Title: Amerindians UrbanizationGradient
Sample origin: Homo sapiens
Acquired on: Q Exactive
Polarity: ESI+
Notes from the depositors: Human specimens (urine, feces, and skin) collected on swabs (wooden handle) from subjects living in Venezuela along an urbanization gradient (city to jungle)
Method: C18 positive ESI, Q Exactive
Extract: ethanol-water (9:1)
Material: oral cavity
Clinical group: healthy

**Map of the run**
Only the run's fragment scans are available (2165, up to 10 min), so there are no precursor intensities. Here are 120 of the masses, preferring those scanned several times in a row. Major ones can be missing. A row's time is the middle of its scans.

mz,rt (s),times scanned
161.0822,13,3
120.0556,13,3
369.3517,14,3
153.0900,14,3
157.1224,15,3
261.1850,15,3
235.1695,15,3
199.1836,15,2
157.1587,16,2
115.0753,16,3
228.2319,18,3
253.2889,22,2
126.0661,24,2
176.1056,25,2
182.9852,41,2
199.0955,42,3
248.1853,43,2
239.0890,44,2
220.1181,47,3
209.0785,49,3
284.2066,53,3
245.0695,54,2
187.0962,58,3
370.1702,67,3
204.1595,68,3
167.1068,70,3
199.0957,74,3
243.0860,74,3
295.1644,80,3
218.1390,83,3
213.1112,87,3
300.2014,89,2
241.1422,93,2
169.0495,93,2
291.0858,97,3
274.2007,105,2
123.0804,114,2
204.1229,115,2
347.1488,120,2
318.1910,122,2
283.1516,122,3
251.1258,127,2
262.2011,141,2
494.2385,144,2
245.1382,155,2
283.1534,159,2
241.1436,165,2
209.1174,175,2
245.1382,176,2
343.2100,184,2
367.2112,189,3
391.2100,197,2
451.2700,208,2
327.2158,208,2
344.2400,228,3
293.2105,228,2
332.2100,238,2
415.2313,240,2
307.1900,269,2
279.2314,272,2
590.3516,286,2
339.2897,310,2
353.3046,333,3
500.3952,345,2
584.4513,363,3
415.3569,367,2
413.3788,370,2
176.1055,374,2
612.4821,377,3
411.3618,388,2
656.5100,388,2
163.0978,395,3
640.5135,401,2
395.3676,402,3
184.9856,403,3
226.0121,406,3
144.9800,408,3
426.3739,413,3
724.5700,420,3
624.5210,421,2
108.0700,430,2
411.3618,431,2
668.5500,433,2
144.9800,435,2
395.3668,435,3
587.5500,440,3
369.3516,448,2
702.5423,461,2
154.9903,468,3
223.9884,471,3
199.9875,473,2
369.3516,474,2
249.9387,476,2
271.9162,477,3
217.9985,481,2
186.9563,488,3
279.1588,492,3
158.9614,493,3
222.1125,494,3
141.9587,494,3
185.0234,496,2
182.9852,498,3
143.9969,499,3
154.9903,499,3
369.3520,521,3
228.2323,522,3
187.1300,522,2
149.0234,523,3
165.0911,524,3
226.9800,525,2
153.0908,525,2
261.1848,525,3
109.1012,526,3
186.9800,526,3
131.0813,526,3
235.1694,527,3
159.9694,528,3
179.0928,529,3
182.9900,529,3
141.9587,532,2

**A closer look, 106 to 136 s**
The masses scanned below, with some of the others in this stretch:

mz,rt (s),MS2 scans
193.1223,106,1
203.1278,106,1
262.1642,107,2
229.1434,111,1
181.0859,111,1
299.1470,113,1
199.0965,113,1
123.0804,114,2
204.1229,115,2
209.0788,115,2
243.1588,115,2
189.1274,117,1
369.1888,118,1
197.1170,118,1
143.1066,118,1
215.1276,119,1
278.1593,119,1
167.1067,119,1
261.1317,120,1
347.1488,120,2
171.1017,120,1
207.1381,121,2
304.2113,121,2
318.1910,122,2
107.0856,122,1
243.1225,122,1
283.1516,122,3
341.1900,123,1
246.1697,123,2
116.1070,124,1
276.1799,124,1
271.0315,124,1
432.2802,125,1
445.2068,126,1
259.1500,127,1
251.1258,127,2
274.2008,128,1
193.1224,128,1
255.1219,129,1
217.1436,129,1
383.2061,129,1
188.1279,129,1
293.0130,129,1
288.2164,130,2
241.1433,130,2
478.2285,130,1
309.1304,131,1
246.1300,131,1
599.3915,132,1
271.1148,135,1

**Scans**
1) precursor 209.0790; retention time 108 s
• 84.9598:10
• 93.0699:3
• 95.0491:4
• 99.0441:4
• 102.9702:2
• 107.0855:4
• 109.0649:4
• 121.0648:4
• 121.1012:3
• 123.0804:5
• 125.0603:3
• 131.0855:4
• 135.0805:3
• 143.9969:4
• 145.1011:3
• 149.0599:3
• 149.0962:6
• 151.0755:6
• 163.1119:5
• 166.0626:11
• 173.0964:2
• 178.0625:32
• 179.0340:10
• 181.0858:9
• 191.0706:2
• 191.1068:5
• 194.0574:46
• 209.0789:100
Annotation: Small ions: 149.0962 C10H13O+, 131.0855 C10H11+, 125.0603 C7H9O2+, 121.0648 C8H9O+, 109.0649 C7H9O+, 107.0855 C8H11+, 99.0441 C5H7O2+, 95.0491 C6H7O+, 93.0699 C7H9+. Formula: undetermined. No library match.

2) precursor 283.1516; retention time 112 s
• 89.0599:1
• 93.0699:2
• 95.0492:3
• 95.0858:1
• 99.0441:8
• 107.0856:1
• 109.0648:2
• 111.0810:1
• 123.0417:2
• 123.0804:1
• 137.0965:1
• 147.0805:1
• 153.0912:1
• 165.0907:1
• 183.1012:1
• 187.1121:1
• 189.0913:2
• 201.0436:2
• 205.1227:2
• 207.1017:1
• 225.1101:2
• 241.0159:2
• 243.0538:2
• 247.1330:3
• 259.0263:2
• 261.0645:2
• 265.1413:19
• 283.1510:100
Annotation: Ion formula probably C13H24NaO5+. This scan alone may not settle the call.
Fragment ions: 89.0599 C4H9O2+; 93.0699 C7H9+; 95.0492 C6H7O+; 95.0858 C7H11+; 99.0441 C5H7O2+; 107.0856 C8H11+; 109.0648 C7H9O+; 111.0810 C7H11O+; 123.0417 C5H8NaO2+; 137.0965 C9H13O+; 147.0805 C10H11O+; 153.0912 C9H13O2+; 165.0907 C10H13O2+; 183.1012 C10H15O3+; 187.1121 C13H15O+; 205.1227 C13H17O2+; 225.1101 C10H18NaO4+ (loss of C3H6O); 265.1413 C13H22NaO4+ (loss of H2O); 283.1510 C13H24NaO5+ (precursor)

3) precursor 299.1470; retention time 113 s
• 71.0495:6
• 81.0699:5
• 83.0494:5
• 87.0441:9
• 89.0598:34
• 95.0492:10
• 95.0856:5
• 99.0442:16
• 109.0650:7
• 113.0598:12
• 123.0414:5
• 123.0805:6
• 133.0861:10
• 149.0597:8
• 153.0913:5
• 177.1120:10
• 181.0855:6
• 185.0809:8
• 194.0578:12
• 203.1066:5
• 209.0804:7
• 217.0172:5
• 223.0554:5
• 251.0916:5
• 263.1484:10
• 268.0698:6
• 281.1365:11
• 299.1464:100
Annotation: Ion formula probably C13H24NaO6+. This scan alone may not settle the call.
Fragment ions: 71.0495 C4H7O+; 81.0699 C6H9+; 83.0494 C5H7O+; 87.0441 C4H7O2+; 89.0598 C4H9O2+; 95.0492 C6H7O+; 95.0856 C7H11+; 99.0442 C5H7O2+; 109.0650 C7H9O+; 113.0598 C6H9O2+; 123.0414 C5H8NaO2+; 149.0597 C9H9O2+; 153.0913 C9H13O2+; 177.1120 C8H17O4+; 181.0855 C10H13O3+; 185.0809 C9H13O4+; 203.1066 C13H15O2+; 263.1484 C12H23O6+ (loss of CHNa); 281.1365 C13H22NaO5+ (loss of H2O); 299.1464 C13H24NaO6+ (precursor)

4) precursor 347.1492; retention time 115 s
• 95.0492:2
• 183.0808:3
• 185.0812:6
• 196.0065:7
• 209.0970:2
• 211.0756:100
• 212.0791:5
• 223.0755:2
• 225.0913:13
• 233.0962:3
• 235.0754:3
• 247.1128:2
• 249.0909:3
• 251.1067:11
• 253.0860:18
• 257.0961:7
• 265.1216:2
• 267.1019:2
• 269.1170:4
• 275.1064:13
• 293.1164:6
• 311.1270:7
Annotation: [M+H]+ of C19H22O6; a weak lead is Oc1ccc2cc1-c1cc(ccc1O)CC(O)C(O)CC(O)C(O)C2 or something close to it.
Fragment ions: 185.0812 C9H13O4+; 211.0756 C14H11O2+; 225.0913 C15H13O2+; 251.1067 C17H15O2+; 253.0860 C16H13O3+; 257.0961 C19H13O+; 269.1170 C17H17O3+ (loss of C2H6O3); 275.1064 C19H15O2+; 293.1164 C19H17O3+ (loss of 3 H2O); 311.1270 C19H19O4+ (loss of 2 H2O)
Structure candidates for C19H22O6 [M+H]+, most likely first: Oc1ccc2cc1-c1cc(ccc1O)CC(O)C(O)CC(O)C(O)C2 (0.35); Oc1ccc2cc1-c1cc(ccc1O)CC(O)C(O)C(O)CC(O)C2 (0.11); not listed (0.54)

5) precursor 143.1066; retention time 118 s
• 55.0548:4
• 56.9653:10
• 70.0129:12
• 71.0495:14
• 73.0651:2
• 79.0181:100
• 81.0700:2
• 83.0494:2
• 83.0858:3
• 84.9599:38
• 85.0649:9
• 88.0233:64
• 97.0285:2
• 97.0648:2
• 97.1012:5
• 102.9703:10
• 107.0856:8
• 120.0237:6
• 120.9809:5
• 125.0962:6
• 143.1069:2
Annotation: Likely formula C8H14O2 ([M+H]+, ion C8H15O2+). Much of the strong signal is not assigned to this ion.

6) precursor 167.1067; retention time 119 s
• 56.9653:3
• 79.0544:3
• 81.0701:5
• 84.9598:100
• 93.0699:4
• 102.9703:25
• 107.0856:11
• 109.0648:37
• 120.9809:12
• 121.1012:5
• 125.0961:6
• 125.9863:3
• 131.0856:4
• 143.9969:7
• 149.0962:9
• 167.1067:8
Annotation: Likely formula C10H14O2 ([M+H]+, ion C10H15O2+). Much of the strong signal is not assigned to this ion.

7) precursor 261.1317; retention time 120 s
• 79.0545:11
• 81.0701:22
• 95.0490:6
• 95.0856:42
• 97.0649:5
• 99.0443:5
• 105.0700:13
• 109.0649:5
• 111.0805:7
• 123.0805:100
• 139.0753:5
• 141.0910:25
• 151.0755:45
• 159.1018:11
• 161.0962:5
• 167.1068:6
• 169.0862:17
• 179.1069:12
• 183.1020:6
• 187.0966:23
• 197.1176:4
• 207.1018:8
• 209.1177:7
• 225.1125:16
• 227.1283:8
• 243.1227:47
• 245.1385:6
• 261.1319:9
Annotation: Likely formula C12H20O6 ([M+H]+, ion C12H21O6+).
Fragment ions: 79.0545 C6H7+; 81.0701 C6H9+; 95.0490 C6H7O+; 95.0856 C7H11+; 97.0649 C6H9O+; 99.0443 C5H7O2+; 105.0700 C8H9+; 109.0649 C7H9O+; 111.0805 C7H11O+; 139.0753 C8H11O2+; 141.0910 C8H13O2+; 151.0755 C9H11O2+; 159.1018 C8H15O3+; 161.0962 C11H13O+; 167.1068 C10H15O2+ (loss of C2H6O4); 169.0862 C9H13O3+ (loss of C3H8O3); 179.1069 C11H15O2+; 183.1020 C10H15O3+ (loss of C2H6O3); 187.0966 C9H15O4+ (loss of C3H6O2); 197.1176 C11H17O3+ (loss of CH2O2 + H2O); 207.1018 C12H15O3+ (loss of 3 H2O); 225.1125 C12H17O4+ (loss of 2 H2O); 243.1227 C12H19O5+ (loss of H2O); 261.1319 C12H21O6+ (precursor)

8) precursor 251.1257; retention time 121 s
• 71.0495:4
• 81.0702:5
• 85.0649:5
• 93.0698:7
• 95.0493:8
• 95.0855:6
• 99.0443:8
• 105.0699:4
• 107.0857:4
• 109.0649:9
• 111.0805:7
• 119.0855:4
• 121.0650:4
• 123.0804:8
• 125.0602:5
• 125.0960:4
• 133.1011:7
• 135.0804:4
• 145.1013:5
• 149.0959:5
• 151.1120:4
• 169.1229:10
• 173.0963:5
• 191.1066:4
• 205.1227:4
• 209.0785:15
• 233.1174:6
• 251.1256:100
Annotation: Likely formula C12H20O4 ([M+Na]+, ion C12H20NaO4+). This ion alone may not settle the call.
Fragment ions: 71.0495 C4H7O+; 81.0702 C6H9+; 85.0649 C5H9O+; 93.0698 C7H9+; 95.0493 C6H7O+; 95.0855 C7H11+; 99.0443 C5H7O2+; 105.0699 C8H9+; 107.0857 C8H11+; 109.0649 C7H9O+; 111.0805 C7H11O+; 119.0855 C9H11+; 121.0650 C8H9O+; 125.0602 C7H9O2+; 145.1013 C11H13+; 149.0959 C10H13O+; 151.1120 C10H15O+; 169.1229 C10H17O2+ (loss of C2H3NaO2); 173.0963 C12H13O+; 191.1066 C12H15O2+; 209.0785 C9H14NaO4+ (loss of C3H6); 251.1256 C12H20NaO4+ (precursor)

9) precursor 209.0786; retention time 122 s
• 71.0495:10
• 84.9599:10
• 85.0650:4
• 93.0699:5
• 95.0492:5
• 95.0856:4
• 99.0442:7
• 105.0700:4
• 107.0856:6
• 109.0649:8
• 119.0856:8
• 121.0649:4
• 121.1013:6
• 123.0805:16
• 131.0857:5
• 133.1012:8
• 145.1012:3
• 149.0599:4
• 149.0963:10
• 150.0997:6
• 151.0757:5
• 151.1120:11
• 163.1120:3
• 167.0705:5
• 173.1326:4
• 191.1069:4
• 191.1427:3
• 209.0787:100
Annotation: Small ions: 109.0649 C7H9O+, 107.0856 C8H11+, 99.0442 C5H7O2+, 95.0856 C7H11+, 95.0492 C6H7O+, 93.0699 C7H9+, 85.0650 C5H9O+, 71.0495 C4H7O+. Formula: undetermined. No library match.

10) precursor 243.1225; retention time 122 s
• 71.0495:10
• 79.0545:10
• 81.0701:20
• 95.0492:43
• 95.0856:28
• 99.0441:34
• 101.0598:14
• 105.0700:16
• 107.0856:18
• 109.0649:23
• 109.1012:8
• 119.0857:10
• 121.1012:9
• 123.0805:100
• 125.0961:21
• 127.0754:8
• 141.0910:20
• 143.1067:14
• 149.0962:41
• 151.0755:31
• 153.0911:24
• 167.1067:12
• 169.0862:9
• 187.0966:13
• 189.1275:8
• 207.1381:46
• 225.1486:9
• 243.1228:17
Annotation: Likely formula C12H18O5 ([M+H]+, ion C12H19O5+).
Fragment ions: 71.0495 C4H7O+; 79.0545 C6H7+; 81.0701 C6H9+; 95.0492 C6H7O+; 95.0856 C7H11+; 99.0441 C5H7O2+; 101.0598 C5H9O2+; 105.0700 C8H9+; 107.0856 C8H11+; 109.0649 C7H9O+; 109.1012 C8H13+; 119.0857 C9H11+; 127.0754 C7H11O2+; 141.0910 C8H13O2+; 143.1067 C8H15O2+; 149.0962 C10H13O+ (loss of C2H6O4); 151.0755 C9H11O2+ (loss of C3H8O3); 153.0911 C9H13O2+ (loss of C3H6O3); 167.1067 C10H15O2+ (loss of C2H4O3); 169.0862 C9H13O3+ (loss of C3H6O2); 187.0966 C9H15O4+ (loss of C3H4O); 243.1228 C12H19O5+ (precursor)

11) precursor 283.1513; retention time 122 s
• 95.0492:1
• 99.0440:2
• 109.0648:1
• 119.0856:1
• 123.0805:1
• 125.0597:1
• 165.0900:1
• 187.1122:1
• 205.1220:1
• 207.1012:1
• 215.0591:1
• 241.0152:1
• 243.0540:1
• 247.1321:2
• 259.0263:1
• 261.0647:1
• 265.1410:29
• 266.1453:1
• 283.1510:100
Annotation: Likely formula C13H24O5 ([M+Na]+, ion C13H24NaO5+).
Fragment ions: 99.0440 C5H7O2+; 265.1410 C13H22NaO4+ (loss of H2O); 283.1510 C13H24NaO5+ (precursor)

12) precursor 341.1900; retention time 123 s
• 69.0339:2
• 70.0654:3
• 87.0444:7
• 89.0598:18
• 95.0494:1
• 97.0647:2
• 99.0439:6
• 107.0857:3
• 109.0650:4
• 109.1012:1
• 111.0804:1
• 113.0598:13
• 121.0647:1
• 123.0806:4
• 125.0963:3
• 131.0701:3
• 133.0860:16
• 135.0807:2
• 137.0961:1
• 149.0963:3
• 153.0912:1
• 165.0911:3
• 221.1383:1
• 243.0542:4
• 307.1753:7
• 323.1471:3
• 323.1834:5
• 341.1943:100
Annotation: Small ions: 149.0963 C10H13O+, 137.0961 C9H13O+, 113.0598 C6H9O2+, 111.0804 C7H11O+, 109.1012 C8H13+, 109.0650 C7H9O+, 107.0857 C8H11+, 95.0494 C6H7O+, 89.0598 C4H9O2+, 87.0444 C4H7O2+, 70.0654 C4H8N+, 69.0339 C4H5O+. Possible markers: 89.0598 (polyethylene glycol unit). Formula: undetermined. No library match.

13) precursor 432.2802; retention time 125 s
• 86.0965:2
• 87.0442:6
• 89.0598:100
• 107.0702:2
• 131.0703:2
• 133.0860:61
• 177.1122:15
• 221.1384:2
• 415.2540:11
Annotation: Likely Nonaethylene glycol, OCCOCCOCCOCCOCCOCCOCCOCCOCCO (C18H38O10, [M+NH4]+).
Fragment ions: 87.0442 C4H7O2+; 89.0598 C4H9O2+ from *CCOCCO; 177.1122 C8H17O4+ from *CCOCCOCCOCCO; 415.2540 C18H39O10+ (loss of NH3)
Structure candidates for C18H38O10 [M+NH4]+, most likely first: Nonaethylene glycol, OCCOCCOCCOCCOCCOCCOCCOCCOCCO (0.88); not listed (0.12)

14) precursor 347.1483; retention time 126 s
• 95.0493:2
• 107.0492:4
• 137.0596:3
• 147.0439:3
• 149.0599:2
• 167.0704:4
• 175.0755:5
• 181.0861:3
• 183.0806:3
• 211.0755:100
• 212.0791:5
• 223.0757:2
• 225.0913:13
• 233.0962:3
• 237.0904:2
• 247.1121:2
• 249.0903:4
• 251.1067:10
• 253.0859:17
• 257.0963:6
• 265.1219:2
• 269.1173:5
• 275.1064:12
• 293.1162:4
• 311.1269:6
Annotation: [M+H]+ of C19H22O6; a weak lead is Oc1ccc2cc1-c1cc(ccc1O)CC(O)C(O)CC(O)C(O)C2 or something close to it.
Fragment ions: 167.0704 C9H11O3+; 175.0755 C11H11O2+; 211.0755 C14H11O2+; 225.0913 C15H13O2+; 251.1067 C17H15O2+; 253.0859 C16H13O3+; 257.0963 C19H13O+; 269.1173 C17H17O3+ (loss of C2H6O3); 275.1064 C19H15O2+; 293.1162 C19H17O3+ (loss of 3 H2O); 311.1269 C19H19O4+ (loss of 2 H2O)
Structure candidates for C19H22O6 [M+H]+, most likely first: Oc1ccc2cc1-c1cc(ccc1O)CC(O)C(O)CC(O)C(O)C2 (0.35); Oc1ccc2cc1-c1cc(ccc1O)CC(O)C(O)C(O)CC(O)C2 (0.11); not listed (0.54)

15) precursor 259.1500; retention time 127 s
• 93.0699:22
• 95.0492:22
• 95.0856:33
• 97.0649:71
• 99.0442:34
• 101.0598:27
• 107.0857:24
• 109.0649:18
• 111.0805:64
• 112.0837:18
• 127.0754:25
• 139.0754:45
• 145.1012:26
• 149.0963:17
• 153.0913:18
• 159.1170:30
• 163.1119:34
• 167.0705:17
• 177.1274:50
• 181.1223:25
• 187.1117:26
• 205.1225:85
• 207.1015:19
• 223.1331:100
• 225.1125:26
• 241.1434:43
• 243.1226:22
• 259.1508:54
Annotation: Small ions: 159.1170 C12H15+, 145.1012 C11H13+, 107.0857 C8H11+, 95.0856 C7H11+, 93.0699 C7H9+. Formula: undetermined. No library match.

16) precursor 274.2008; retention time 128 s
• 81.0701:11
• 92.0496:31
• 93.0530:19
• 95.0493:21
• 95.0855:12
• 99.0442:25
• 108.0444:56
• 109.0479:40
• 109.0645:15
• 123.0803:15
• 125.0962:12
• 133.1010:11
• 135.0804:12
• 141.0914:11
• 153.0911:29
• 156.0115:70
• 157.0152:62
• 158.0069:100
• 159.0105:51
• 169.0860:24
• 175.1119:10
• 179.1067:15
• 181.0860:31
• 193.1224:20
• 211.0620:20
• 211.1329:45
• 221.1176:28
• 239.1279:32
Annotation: Ion formula probably C14H28NO4+. This scan alone may not settle the call. Much of the strong signal is not assigned to this ion.

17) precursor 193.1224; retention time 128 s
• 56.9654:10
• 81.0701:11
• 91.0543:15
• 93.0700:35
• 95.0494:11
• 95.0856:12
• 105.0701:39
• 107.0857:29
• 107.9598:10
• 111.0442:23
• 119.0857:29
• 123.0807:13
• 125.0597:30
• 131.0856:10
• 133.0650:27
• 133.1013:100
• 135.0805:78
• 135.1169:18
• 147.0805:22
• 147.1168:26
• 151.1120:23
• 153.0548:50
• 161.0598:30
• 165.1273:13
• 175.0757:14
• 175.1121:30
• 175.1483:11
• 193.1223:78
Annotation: Likely formula C12H16O2 ([M+H]+, ion C12H17O2+).
Fragment ions: 81.0701 C6H9+; 91.0543 C7H7+; 93.0700 C7H9+; 95.0494 C6H7O+ (loss of C6H10O); 95.0856 C7H11+ (loss of C5H6O2); 105.0701 C8H9+ (loss of C4H8O2); 107.0857 C8H11+ (loss of C4H6O2); 111.0442 C6H7O2+ (loss of C6H10); 119.0857 C9H11+ (loss of C3H6O2); 125.0597 C7H9O2+ (loss of C5H8); 131.0856 C10H11+ (loss of C2H6O2); 133.0650 C9H9O+ (loss of C3H8O); 135.1169 C10H15+ (loss of C2H2O2); 147.0805 C10H11O+ (loss of C2H6O); 147.1168 C11H15+ (loss of CH2O2); 151.1120 C10H15O+ (loss of C2H2O); 165.1273 C11H17O+ (loss of CO); 175.1121 C12H15O+ (loss of H2O); 193.1223 C12H17O2+ (precursor)

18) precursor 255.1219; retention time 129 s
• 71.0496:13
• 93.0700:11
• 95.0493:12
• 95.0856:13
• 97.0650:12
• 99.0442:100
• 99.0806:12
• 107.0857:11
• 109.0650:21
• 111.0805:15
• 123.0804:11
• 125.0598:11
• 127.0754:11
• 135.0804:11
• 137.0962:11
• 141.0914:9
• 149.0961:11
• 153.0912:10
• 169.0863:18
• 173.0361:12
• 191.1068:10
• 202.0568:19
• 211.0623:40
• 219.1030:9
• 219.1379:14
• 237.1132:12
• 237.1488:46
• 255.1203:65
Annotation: Neutral losses: C6H10O4 to 109.0650, C6H10O5 to 93.0700. Small ions: 149.0961 C10H13O+, 141.0914 C8H13O2+, 137.0962 C9H13O+, 127.0754 C7H11O2+, 125.0598 C7H9O2+, 111.0805 C7H11O+, 109.0650 C7H9O+, 107.0857 C8H11+, 99.0806 C6H11O+, 99.0442 C5H7O2+, 97.0650 C6H9O+, 95.0856 C7H11+, 95.0493 C6H7O+, 93.0700 C7H9+, 71.0496 C4H7O+. Formula: undetermined. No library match.

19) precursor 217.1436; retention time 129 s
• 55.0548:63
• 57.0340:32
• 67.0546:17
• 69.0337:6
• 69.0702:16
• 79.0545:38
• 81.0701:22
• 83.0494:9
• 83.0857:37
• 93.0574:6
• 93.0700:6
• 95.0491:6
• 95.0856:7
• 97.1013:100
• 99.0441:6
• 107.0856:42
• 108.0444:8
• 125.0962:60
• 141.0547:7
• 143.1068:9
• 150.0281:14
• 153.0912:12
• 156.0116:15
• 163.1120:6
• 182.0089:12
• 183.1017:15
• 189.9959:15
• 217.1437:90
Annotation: Tentatively the lipid MG 8:1 (C11H20O4, [M+H]+).
Fragment ions: 55.0548 C4H7+; 57.0340 C3H5O+; 67.0546 C5H7+; 69.0337 C4H5O+; 69.0702 C5H9+; 79.0545 C6H7+; 81.0701 C6H9+; 83.0494 C5H7O+; 83.0857 C6H11+; 93.0700 C7H9+; 95.0491 C6H7O+; 95.0856 C7H11+; 97.1013 C7H13+; 99.0441 C5H7O2+; 107.0856 C8H11+; 143.1068 C8H15O2+ (loss of C3H6O2); 153.0912 C9H13O2+; 163.1120 C11H15O+ (loss of 3 H2O); 183.1017 C10H15O3+; 217.1437 C11H21O4+ (precursor)

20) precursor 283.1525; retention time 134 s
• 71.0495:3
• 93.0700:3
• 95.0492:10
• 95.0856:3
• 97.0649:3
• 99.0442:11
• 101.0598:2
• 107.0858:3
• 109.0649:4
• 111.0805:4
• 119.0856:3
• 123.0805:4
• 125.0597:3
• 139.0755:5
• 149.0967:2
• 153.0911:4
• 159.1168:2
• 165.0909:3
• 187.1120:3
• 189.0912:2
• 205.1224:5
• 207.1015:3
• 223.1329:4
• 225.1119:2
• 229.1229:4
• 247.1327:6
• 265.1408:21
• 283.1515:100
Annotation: Neutral losses: 2 H2O to 247.1327. Small ions: 159.1168 C12H15+, 125.0597 C7H9O2+, 119.0856 C9H11+, 111.0805 C7H11O+, 109.0649 C7H9O+, 107.0858 C8H11+, 101.0598 C5H9O2+, 99.0442 C5H7O2+, 97.0649 C6H9O+, 95.0856 C7H11+, 95.0492 C6H7O+, 93.0700 C7H9+, 71.0495 C4H7O+. Formula candidates: C13H24NaO5+ 0.18. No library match.

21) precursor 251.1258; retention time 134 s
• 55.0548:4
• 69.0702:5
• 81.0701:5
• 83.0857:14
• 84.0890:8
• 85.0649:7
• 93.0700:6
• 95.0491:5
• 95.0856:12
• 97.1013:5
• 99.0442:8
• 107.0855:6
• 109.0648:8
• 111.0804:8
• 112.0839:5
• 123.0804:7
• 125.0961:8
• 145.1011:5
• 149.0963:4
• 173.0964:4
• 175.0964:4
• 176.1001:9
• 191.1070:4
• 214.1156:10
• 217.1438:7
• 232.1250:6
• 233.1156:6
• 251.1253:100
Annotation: Ion formula probably C12H20NaO4+.
Fragment ions: 55.0548 C4H7+; 69.0702 C5H9+; 81.0701 C6H9+; 83.0857 C6H11+; 85.0649 C5H9O+; 93.0700 C7H9+; 95.0491 C6H7O+; 95.0856 C7H11+; 97.1013 C7H13+; 99.0442 C5H7O2+; 107.0855 C8H11+; 109.0648 C7H9O+; 111.0804 C7H11O+; 145.1011 C11H13+; 149.0963 C10H13O+; 173.0964 C12H13O+; 175.0964 C8H15O4+ (loss of C4H5Na); 191.1070 C12H15O2+; 233.1156 C12H18NaO3+ (loss of H2O); 251.1253 C12H20NaO4+ (precursor)

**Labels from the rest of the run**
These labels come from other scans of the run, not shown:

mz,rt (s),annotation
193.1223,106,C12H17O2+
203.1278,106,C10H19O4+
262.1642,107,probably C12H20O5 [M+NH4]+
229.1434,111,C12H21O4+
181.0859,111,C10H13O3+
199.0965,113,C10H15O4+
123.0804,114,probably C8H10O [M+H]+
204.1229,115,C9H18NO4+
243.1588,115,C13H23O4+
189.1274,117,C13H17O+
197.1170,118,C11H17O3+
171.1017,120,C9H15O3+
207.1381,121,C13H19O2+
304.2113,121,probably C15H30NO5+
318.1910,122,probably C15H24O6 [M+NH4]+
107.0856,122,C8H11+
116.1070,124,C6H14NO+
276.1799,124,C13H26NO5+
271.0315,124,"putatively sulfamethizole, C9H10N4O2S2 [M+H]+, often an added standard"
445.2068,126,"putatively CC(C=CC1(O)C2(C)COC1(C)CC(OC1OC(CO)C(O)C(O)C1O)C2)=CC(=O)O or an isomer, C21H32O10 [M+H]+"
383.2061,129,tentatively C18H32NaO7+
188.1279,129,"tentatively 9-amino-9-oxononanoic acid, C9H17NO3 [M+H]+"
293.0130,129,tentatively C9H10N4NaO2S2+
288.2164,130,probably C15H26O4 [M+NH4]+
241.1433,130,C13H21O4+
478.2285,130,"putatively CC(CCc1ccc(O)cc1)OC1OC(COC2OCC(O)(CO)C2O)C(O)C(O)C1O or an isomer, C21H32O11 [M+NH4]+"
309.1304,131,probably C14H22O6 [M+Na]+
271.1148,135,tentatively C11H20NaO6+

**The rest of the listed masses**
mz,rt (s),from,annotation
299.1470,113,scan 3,tentatively C13H24NaO6+
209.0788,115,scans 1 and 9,unknown
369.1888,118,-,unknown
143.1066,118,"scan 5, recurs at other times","probably C8H14O2 [M+H]+ (the spectrum may be mixed) (perhaps background, or a peak's tail)"
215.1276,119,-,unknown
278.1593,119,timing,probably [M+NH4]+ of the molecule that gives 261.1317 (C12H20O6)
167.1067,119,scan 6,probably C10H14O2 [M+H]+ (the spectrum may be mixed)
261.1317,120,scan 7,probably C12H20O6 [M+H]+
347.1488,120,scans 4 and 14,"tentatively Oc1ccc2cc1-c1cc(ccc1O)CC(O)C(O)CC(O)C(O)C2 or an isomer, C19H22O6 [M+H]+"
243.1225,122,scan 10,probably C12H18O5 [M+H]+
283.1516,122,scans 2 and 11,probably C13H24O5 [M+Na]+
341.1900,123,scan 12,unknown
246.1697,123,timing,probably [M+NH4]+ of the molecule that gives 251.1258 (C12H20O4)
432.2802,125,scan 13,"likely Nonaethylene glycol, C18H38O10 [M+NH4]+, usually a lab contaminant"
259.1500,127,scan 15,unknown
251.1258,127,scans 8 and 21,probably C12H20O4 [M+Na]+
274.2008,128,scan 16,tentatively C14H28NO4+ (the spectrum may be mixed)
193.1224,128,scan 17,probably C12H16O2 [M+H]+
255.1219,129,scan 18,unknown
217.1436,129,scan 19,"tentatively MG 8:1, C11H20O4 [M+H]+"
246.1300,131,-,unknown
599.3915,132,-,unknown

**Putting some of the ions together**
- At 120 s, 2 masses probably come from one molecule, C12H20O6: 261.1317 [M+H]+ and 278.1593 [M+NH4]+.
- At 127 s, 2 masses probably come from one molecule, C12H20O4: 251.1258 [M+Na]+ and 246.1697 [M+NH4]+.